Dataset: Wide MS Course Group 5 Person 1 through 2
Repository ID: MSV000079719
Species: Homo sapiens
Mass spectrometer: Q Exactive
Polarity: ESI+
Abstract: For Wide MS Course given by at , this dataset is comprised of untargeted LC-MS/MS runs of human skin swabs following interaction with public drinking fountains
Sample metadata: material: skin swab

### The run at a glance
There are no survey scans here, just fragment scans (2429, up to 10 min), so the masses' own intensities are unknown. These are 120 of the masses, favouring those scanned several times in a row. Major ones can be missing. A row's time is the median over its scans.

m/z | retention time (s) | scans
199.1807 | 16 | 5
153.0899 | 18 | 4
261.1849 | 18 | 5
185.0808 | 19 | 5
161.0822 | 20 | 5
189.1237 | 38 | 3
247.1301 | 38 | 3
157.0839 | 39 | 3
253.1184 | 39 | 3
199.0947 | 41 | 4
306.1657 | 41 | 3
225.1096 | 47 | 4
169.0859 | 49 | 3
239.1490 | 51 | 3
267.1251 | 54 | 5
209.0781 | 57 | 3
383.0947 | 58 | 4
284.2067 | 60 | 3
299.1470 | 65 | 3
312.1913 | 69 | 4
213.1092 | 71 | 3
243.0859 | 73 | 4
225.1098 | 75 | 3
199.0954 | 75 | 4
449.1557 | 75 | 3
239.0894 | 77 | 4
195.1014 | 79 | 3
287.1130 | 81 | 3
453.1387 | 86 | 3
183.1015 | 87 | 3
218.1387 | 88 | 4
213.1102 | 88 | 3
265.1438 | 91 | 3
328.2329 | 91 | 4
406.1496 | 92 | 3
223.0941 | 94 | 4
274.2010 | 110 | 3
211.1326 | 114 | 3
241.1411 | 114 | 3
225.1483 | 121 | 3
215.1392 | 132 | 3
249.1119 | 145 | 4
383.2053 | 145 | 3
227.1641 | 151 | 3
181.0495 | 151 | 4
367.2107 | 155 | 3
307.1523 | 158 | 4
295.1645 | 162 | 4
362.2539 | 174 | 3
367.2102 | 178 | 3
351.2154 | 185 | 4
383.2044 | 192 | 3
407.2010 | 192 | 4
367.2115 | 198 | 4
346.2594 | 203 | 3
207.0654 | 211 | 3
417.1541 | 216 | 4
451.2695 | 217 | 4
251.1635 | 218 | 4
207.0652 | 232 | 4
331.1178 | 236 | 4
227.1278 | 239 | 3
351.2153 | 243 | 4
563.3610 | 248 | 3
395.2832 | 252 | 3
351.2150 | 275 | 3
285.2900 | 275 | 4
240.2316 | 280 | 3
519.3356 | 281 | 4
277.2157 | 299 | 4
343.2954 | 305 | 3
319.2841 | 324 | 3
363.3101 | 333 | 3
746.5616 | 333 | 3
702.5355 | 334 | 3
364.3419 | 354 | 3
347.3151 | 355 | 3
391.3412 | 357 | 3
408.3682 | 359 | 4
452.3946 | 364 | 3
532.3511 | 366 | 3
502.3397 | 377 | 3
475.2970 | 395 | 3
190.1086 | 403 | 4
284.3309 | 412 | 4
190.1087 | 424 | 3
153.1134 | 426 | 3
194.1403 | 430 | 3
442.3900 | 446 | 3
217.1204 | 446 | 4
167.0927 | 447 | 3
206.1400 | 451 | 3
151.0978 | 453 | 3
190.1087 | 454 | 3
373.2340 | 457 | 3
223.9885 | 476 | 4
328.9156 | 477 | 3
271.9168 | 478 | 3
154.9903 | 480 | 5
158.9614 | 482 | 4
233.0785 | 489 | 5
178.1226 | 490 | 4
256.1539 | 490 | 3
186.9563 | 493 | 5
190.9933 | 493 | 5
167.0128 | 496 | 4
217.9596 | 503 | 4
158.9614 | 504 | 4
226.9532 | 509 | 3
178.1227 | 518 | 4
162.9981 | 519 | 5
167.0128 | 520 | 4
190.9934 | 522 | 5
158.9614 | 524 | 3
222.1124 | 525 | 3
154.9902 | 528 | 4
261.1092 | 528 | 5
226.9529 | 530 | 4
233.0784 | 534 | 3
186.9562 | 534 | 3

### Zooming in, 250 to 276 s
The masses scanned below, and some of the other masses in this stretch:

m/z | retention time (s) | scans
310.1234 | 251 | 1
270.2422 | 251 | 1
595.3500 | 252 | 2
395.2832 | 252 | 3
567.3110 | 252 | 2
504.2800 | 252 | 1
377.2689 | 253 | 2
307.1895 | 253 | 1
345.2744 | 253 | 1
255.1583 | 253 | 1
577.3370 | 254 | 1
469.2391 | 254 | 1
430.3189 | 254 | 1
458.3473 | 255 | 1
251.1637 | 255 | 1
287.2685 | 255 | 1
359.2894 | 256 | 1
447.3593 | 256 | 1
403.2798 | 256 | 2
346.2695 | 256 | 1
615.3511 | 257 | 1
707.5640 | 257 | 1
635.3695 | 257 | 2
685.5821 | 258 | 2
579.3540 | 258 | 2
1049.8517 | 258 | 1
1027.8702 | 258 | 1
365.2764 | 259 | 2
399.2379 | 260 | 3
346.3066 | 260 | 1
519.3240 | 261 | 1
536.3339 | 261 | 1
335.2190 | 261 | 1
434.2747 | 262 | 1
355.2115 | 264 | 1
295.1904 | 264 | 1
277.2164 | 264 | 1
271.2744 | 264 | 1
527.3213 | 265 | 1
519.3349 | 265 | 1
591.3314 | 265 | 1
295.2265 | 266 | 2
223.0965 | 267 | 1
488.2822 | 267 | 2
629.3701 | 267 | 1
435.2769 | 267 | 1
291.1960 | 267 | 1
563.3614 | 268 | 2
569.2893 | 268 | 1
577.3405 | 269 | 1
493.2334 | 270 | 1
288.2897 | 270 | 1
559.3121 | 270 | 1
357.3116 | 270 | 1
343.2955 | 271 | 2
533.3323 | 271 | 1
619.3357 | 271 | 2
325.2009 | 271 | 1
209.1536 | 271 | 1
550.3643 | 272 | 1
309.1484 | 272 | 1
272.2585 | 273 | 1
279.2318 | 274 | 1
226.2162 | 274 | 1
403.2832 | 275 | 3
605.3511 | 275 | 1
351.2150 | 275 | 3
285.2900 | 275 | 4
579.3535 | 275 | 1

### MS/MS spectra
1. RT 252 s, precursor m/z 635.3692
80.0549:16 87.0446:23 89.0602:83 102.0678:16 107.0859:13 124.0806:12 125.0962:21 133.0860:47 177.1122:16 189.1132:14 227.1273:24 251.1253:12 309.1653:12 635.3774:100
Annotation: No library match. Formula: undetermined. Low-mass fragments fit 133.0860 C6H13O3+, 107.0859 C8H11+, 89.0602 C4H9O2+, 87.0446 C4H7O2+.

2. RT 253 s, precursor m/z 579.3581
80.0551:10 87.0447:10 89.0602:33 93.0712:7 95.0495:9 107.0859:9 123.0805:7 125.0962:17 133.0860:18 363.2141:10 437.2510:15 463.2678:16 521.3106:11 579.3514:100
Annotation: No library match. Formula: undetermined. Low-mass fragments fit 133.0860 C6H13O3+, 107.0859 C8H11+, 95.0495 C6H7O+, 89.0602 C4H9O2+, 87.0447 C4H7O2+.

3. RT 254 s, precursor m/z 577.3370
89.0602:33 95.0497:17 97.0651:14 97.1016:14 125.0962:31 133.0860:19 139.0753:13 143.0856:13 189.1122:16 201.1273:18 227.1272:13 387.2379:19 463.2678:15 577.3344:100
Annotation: Tentative composition C30H50NaO9+. This spectrum alone may not be enough to confirm it. (p = 0.63).
Assigned peaks: 89.0602 = C4H9O2+; 95.0497 = C6H7O+; 97.0651 = C6H9O+; 97.1016 = C7H13+; 133.0860 = C6H13O3+; 139.0753 = C8H11O2+; 143.0856 = C11H11+; 189.1122 = C9H17O4+; 201.1273 = C14H17O+; 227.1272 = C12H19O4+; 387.2379 = C20H35O7+; 577.3344 = C30H50NaO9+ (precursor)

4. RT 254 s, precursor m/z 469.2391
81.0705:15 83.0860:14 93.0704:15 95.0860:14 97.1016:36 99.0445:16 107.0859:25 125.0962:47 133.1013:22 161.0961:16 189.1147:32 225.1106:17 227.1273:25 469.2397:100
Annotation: Tentative composition C22H38NaO9+.
Assigned peaks: 81.0705 = C6H9+; 83.0860 = C6H11+; 93.0704 = C7H9+; 95.0860 = C7H11+; 97.1016 = C7H13+; 99.0445 = C5H7O2+; 107.0859 = C8H11+; 133.1013 = C10H13+; 161.0961 = C11H13O+; 225.1106 = C10H18NaO4+; 227.1273 = C12H19O4+; 469.2397 = C22H38NaO9+ (precursor)

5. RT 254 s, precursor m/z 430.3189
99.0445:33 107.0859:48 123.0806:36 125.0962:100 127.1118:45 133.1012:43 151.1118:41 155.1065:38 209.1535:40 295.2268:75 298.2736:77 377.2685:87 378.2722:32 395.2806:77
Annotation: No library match. Formula: undetermined. Low-mass fragments fit 155.1065 C9H15O2+, 151.1118 C10H15O+, 133.1012 C10H13+, 127.1118 C8H15O+, 107.0859 C8H11+, 99.0445 C5H7O2+.

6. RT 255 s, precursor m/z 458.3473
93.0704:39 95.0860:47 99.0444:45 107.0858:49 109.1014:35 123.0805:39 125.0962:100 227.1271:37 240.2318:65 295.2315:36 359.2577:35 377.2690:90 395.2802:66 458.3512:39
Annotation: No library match. Ranked ion formulas (unconfirmed): C25H48NO6+ 0.80. Assuming C25H48NO6+: assigned product ions: 395.2802 C23H39O5+, 377.2690 C23H37O4+, 359.2577 C23H35O3+, 240.2318 C15H30NO+, 227.1271 C12H19O4+, 109.1014 C8H13+, 107.0858 C8H11+, 99.0444 C5H7O2+, 95.0860 C7H11+, 93.0704 C7H9+.

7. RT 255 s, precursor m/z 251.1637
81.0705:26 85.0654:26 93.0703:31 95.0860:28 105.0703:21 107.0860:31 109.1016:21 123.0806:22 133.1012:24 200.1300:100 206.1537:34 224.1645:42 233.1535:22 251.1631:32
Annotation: Likely formula C15H22O3 ([M+H]+, ion C15H23O3+). (p = 0.83).
Assigned peaks: 81.0705 = C6H9+; 85.0654 = C5H9O+; 93.0703 = C7H9+; 95.0860 = C7H11+; 105.0703 = C8H9+; 107.0860 = C8H11+; 109.1016 = C8H13+; 133.1012 = C10H13+; 233.1535 = C15H21O2+; 251.1631 = C15H23O3+ (precursor)

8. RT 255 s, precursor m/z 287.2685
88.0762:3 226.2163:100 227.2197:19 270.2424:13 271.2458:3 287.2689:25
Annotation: Likely formula C16H34N2O2 ([M+H]+, ion C16H35N2O2+). (p = 0.99).
Ranked candidates for C16H34N2O2 [M+H]+: 0.47 N-[2-(2-hydroxyethylamino)ethyl]dodecanamide, CCCCCCCCCCCC(=O)NCCNCCO; 0.05 N-(2-aminoethyl)-N-(2-hydroxyethyl)dodecanamide, CCCCCCCCCCCC(=O)N(CCN)CCO; 0.48 other
Assigned peaks: 226.2163 = C14H28NO+; 270.2424 = C16H32NO2+; 287.2689 = C16H35N2O2+ (precursor)

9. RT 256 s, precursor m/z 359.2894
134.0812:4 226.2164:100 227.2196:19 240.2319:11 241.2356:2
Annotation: Likely formula C19H38N2O4 ([M+H]+, ion C19H39N2O4+). (p = 0.73).
Ranked candidates for C19H38N2O4 [M+H]+: 0.14 CCCCCCCCCCCC(=O)NCCN(CCO)C(C)C(=O)O; 0.11 CCCCCCCCCCCC(=O)NCCN(CCO)CCC(=O)O; 0.75 other
Assigned peaks: 226.2164 = C14H28NO+; 240.2319 = C15H30NO+

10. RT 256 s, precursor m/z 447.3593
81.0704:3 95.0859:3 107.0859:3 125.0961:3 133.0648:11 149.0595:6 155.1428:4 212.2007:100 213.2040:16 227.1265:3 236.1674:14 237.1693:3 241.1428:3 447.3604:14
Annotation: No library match. Ranked ion formulas (unconfirmed): C27H47N2O3+ 0.09.

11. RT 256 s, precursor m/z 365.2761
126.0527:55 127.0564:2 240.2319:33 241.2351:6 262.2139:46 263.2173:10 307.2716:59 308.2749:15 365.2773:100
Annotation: Lauramidopropyl betaine, CCCCCCCCCCCC(=O)NCCC[N+](C)(C)CC(=O)[O-] or a close isomer (C19H38N2O3, [M+Na]+). (p = 0.93).
Assigned peaks: 126.0527 = C4H9NNaO2+; 240.2319 = C15H30NO+; 262.2139 = C15H29NNaO+; 307.2716 = C17H36N2NaO+; 365.2773 = C19H38N2NaO3+ (precursor)

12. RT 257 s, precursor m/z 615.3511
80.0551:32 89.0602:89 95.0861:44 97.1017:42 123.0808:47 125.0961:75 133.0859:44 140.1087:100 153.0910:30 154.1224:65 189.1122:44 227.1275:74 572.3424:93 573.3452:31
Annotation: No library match. Formula: undetermined. Low-mass fragments fit 133.0859 C6H13O3+, 97.1017 C7H13+, 95.0861 C7H11+, 89.0602 C4H9O2+.

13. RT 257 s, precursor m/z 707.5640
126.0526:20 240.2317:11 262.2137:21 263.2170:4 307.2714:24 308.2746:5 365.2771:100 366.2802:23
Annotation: Comes out with scan 11, and together they fit one molecule, C19H38N2O3, as [M+Na]+ there and [2M+Na]+ here. That would make the ion C38H76N4NaO6+.
Assigned peaks: 126.0526 = C4H9NNaO2+; 240.2317 = C15H30NO+

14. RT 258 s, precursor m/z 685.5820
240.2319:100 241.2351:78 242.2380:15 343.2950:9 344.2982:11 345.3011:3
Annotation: Tentative composition C38H77N4O6+. Another ion of the same compound would help confirm this. Much of the strong signal is not assigned to this ion.

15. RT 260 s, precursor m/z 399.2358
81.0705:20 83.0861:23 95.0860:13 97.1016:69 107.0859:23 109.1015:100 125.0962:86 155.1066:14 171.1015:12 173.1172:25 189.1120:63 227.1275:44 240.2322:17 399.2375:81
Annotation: Likely formula C21H34O7 ([M+H]+, ion C21H35O7+). (p = 0.73).
Assigned peaks: 81.0705 = C6H9+; 83.0861 = C6H11+; 95.0860 = C7H11+; 97.1016 = C7H13+; 107.0859 = C8H11+; 109.1015 = C8H13+; 155.1066 = C9H15O2+; 171.1015 = C9H15O3+; 173.1172 = C9H17O3+; 189.1120 = C9H17O4+; 227.1275 = C12H19O4+; 399.2375 = C21H35O7+ (precursor)

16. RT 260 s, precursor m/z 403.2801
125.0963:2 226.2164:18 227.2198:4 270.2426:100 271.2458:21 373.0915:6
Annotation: Tentative composition C20H39N2O6+. (p = 0.52).
Ranked candidates for C20H38N2O6 [M+H]+: 0.43 CCCCCCCCCCCC(=O)N(CCO)CCN(CC(=O)O)CC(=O)O; 0.57 other
Assigned peaks: 226.2164 = C14H28NO+; 270.2426 = C16H32NO2+

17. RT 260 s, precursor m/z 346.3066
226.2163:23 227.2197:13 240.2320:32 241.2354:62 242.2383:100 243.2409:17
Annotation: Tentative composition C18H40N3O3+. Another ion of the same compound would help confirm this.

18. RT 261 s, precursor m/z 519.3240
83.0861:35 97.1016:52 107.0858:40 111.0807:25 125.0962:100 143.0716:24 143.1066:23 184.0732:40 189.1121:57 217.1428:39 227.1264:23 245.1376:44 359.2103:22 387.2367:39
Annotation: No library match. Formula: undetermined. Low-mass fragments fit 143.1066 C8H15O2+, 111.0807 C7H11O+, 107.0858 C8H11+, 97.1016 C7H13+, 83.0861 C6H11+.

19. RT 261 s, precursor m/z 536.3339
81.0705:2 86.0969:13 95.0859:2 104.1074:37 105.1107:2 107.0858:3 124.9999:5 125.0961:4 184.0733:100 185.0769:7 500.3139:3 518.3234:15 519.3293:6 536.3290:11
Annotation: Tentatively the lipid LPC 18:2;O (C26H50NO8P, [M+H]+). (p = 0.81).
Assigned peaks: 86.0969 = C5H12N+; 104.1074 = C5H14NO+; 124.9999 = C2H6O4P+; 184.0733 = C5H15NO4P+; 518.3234 = C26H49NO7P+; 536.3290 = C26H51NO8P+ (precursor)

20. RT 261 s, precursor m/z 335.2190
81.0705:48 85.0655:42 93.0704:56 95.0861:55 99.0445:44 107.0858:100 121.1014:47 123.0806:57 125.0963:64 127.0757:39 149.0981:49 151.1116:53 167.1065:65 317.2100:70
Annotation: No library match. Ranked ion formulas (unconfirmed): C18H32NaO4+ 0.32. Mass differences fit H2O to 317.2100. Low-mass fragments fit 151.1116 C10H15O+, 127.0757 C7H11O2+, 121.1014 C9H13+, 107.0858 C8H11+, 99.0445 C5H7O2+, 95.0861 C7H11+, 93.0704 C7H9+, 85.0655 C5H9O+, 81.0705 C6H9+.

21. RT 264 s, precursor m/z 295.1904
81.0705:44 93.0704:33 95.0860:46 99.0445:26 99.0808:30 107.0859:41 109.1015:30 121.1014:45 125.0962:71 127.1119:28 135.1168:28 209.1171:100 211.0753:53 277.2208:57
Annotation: Likely formula C17H26O4 ([M+H]+, ion C17H27O4+). (p = 0.80).
Assigned peaks: 81.0705 = C6H9+; 93.0704 = C7H9+; 95.0860 = C7H11+; 99.0445 = C5H7O2+; 99.0808 = C6H11O+; 107.0859 = C8H11+; 109.1015 = C8H13+; 121.1014 = C9H13+; 127.1119 = C8H15O+; 135.1168 = C10H15+; 209.1171 = C12H17O3+

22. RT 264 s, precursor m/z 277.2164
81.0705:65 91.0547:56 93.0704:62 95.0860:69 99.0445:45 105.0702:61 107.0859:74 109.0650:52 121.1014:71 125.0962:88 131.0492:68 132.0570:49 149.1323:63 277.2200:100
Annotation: Composition C18H29O2+; not identified further. (p = 1.00). Likely class: Prenol lipids.
Assigned peaks: 81.0705 = C6H9+; 91.0547 = C7H7+; 93.0704 = C7H9+; 95.0860 = C7H11+; 99.0445 = C5H7O2+; 105.0702 = C8H9+; 107.0859 = C8H11+; 109.0650 = C7H9O+; 121.1014 = C9H13+; 131.0492 = C9H7O+; 132.0570 = C9H8O+•; 149.1323 = C11H17+

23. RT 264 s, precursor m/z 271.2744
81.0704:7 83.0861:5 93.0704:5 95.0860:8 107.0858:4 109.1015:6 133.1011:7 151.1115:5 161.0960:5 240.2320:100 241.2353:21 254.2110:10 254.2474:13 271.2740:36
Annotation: Likely formula C16H34N2O ([M+H]+, ion C16H35N2O+). (p = 0.98).
Ranked candidates for C16H34N2O [M+H]+: 0.25 N-[3-(methylamino)propyl]dodecanamide, CCCCCCCCCCCC(=O)NCCCNC; 0.75 other
Assigned peaks: 81.0704 = C6H9+; 83.0861 = C6H11+; 93.0704 = C7H9+; 95.0860 = C7H11+; 107.0858 = C8H11+; 109.1015 = C8H13+; 133.1011 = C10H13+; 240.2320 = C15H30NO+; 254.2474 = C16H32NO+; 271.2740 = C16H35N2O+ (precursor)

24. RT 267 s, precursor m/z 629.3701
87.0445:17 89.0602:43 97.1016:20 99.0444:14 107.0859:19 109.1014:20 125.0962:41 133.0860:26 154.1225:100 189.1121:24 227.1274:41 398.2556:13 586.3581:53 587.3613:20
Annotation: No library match. Formula: undetermined. Low-mass fragments fit 154.1225 C9H16NO+, 133.0860 C6H13O3+, 109.1014 C8H13+, 107.0859 C8H11+, 99.0444 C5H7O2+, 97.1016 C7H13+, 89.0602 C4H9O2+, 87.0445 C4H7O2+.

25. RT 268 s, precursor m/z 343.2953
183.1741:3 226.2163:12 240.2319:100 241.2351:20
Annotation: Composition C19H39N2O3+; not identified further. (p = 1.00).
Assigned peaks: 226.2163 = C14H28NO+; 240.2319 = C15H30NO+

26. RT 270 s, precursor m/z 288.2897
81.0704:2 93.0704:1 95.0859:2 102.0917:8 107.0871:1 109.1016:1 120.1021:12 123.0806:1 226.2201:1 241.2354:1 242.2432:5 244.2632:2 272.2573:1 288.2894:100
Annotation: Composition C17H38NO2+; not identified further. (p = 0.93).
Ranked candidates: 0.38 dodecyl-bis(2-hydroxyethyl)-methylazanium, CCCCCCCCCCCC[N+](C)(CCO)CCO as [M]+; 0.04 Methyl hexadecanoate, CCCCCCCCCCCCCCCC(=O)OC as [M+NH4]+; 0.58 other
Assigned peaks: 81.0704 = C6H9+; 93.0704 = C7H9+; 95.0859 = C7H11+; 102.0917 = C5H12NO+; 109.1016 = C8H13+; 120.1021 = C5H14NO2+; 244.2632 = C15H34NO+; 288.2894 = C17H38NO2+ (precursor)

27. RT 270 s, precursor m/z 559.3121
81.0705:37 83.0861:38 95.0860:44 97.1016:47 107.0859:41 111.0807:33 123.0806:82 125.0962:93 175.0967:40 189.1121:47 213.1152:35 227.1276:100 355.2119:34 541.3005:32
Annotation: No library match. Ranked ion formulas (unconfirmed): C28H47O11+ 0.79; C29H43N4O7+ 0.19. Assuming C28H47O11+: peaks explained: 541.3005 C28H45O10+, 355.2119 C19H31O6+, 227.1276 C12H19O4+, 189.1121 C9H17O4+, 175.0967 C8H15O4+, 111.0807 C7H11O+, 107.0859 C8H11+, 97.1016 C7H13+, 95.0860 C7H11+, 83.0861 C6H11+, 81.0705 C6H9+.

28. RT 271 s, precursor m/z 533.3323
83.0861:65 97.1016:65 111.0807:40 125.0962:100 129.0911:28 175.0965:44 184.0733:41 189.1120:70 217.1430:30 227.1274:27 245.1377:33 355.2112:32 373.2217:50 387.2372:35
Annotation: Best formula C27H48O10 as [M+H]+; not identified further.
Assigned peaks: 83.0861 = C6H11+; 97.1016 = C7H13+; 111.0807 = C7H11O+; 129.0911 = C7H13O2+; 175.0965 = C8H15O4+; 189.1120 = C9H17O4+; 217.1430 = C11H21O4+; 227.1274 = C12H19O4+; 245.1377 = C12H21O5+; 355.2112 = C19H31O6+; 373.2217 = C19H33O7+; 387.2372 = C20H35O7+

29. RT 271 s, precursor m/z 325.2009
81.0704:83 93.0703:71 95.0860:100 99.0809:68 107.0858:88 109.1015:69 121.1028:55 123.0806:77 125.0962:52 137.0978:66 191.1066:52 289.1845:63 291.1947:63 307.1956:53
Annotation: Likely formula C18H28O5 ([M+H]+, ion C18H29O5+). (p = 0.86).
Ranked candidates for C18H28O5 [M+H]+: 0.09 Hymeglusin, CC(=CC(=O)O)C=C(C)CC(C)CCCCC1OC(=O)C1CO; 0.05 CC12CC3OCCCC3OC1CC1OC3CCCOC3CC1O2; 0.86 other
Assigned peaks: 81.0704 = C6H9+; 93.0703 = C7H9+; 95.0860 = C7H11+; 99.0809 = C6H11O+; 107.0858 = C8H11+; 109.1015 = C8H13+; 191.1066 = C12H15O2+

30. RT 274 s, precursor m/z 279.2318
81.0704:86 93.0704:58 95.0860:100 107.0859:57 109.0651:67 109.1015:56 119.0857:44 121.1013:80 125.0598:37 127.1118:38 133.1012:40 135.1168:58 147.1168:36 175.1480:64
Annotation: Composition C18H31O2+; not identified further. (p = 1.00).
Assigned peaks: 81.0704 = C6H9+; 93.0704 = C7H9+; 95.0860 = C7H11+; 107.0859 = C8H11+; 109.0651 = C7H9O+; 109.1015 = C8H13+; 119.0857 = C9H11+; 121.1013 = C9H13+; 125.0598 = C7H9O2+; 127.1118 = C8H15O+; 133.1012 = C10H13+; 135.1168 = C10H15+; 147.1168 = C11H15+; 175.1480 = C13H19+

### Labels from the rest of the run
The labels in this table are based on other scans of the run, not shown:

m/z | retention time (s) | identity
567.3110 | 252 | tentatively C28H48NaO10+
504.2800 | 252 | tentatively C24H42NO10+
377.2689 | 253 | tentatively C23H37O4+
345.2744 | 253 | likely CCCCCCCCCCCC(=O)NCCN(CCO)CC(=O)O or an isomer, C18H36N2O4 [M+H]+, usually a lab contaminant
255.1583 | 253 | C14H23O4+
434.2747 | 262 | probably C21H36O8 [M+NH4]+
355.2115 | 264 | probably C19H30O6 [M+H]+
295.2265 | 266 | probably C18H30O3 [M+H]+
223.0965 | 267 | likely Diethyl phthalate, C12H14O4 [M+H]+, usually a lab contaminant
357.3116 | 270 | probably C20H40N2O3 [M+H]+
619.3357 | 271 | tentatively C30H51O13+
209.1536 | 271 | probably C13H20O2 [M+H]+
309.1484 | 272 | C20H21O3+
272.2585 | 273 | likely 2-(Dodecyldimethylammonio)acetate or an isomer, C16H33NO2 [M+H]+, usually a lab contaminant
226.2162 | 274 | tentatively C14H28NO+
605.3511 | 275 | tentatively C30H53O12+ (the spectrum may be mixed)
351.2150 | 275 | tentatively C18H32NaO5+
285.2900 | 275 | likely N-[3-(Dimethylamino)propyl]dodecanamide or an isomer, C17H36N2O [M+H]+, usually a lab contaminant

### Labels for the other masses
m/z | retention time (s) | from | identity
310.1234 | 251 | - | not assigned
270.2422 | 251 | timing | probably [M+H-NH3]+ of the molecule that gives 287.2685 (C16H34N2O2)
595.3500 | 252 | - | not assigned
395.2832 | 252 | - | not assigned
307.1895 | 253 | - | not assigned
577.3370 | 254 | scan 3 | tentatively C30H50NaO9+
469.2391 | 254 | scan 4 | tentatively C22H38NaO9+
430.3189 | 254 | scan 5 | not assigned
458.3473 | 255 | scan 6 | not assigned
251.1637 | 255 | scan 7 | probably C15H22O3 [M+H]+
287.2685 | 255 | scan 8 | probably C16H34N2O2 [M+H]+
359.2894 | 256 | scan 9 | probably C19H38N2O4 [M+H]+
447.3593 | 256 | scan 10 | not assigned
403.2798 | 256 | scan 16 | tentatively C20H39N2O6+
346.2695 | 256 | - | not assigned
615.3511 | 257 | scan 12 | not assigned
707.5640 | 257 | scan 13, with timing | probably [2M+Na]+ of the molecule that gives 365.2764 (Lauramidopropyl betaine or an isomer), usually a lab contaminant
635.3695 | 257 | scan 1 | not assigned
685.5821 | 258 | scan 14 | tentatively C38H77N4O6+ (the spectrum may be mixed)
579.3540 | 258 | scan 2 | not assigned
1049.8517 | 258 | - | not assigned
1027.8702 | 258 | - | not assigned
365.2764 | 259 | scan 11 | Lauramidopropyl betaine or an isomer, C19H38N2O3 [M+Na]+, usually a lab contaminant
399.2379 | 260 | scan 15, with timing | probably [M+H-H2O]+ of the molecule that gives 434.2747 (C21H36O8)
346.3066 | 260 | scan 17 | tentatively C18H40N3O3+
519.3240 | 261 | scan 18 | not assigned
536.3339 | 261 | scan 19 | tentatively LPC 18:2;O, C26H50NO8P [M+H]+
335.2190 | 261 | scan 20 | not assigned
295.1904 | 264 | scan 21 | probably C17H26O4 [M+H]+
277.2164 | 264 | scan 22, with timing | probably [M+H-H2O]+ of the molecule that gives 295.2265 (C18H30O3)
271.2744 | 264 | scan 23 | probably C16H34N2O [M+H]+
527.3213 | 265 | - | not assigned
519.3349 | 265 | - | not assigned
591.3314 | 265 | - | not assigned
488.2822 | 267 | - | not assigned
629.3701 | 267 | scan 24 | not assigned
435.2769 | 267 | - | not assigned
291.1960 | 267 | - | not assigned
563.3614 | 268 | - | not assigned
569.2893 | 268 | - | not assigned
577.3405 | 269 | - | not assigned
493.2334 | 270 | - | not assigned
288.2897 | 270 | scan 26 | C17H38NO2+
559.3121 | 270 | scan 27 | not assigned
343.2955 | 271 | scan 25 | C19H39N2O3+
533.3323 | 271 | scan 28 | probably C27H48O10 [M+H]+
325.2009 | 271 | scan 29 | probably C18H28O5 [M+H]+
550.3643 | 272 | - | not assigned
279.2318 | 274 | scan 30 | C18H31O2+
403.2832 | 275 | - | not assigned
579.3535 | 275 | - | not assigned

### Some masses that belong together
- At 255 s, 2 masses probably come from one molecule, C16H34N2O2: 287.2685 [M+H]+ and 270.2422 [M+H-NH3]+.
- At 259 s, 2 masses probably come from one molecule, Lauramidopropyl betaine or an isomer (C19H38N2O3), usually a lab contaminant: 365.2764 [M+Na]+ and 707.5640 [2M+Na]+.
- At 262 s, 2 masses probably come from one molecule, C21H36O8: 434.2747 [M+NH4]+ and 399.2379 [M+H-H2O]+.
- At 266 s, 2 masses probably come from one molecule, C18H30O3: 295.2265 [M+H]+ and 277.2164 [M+H-H2O]+.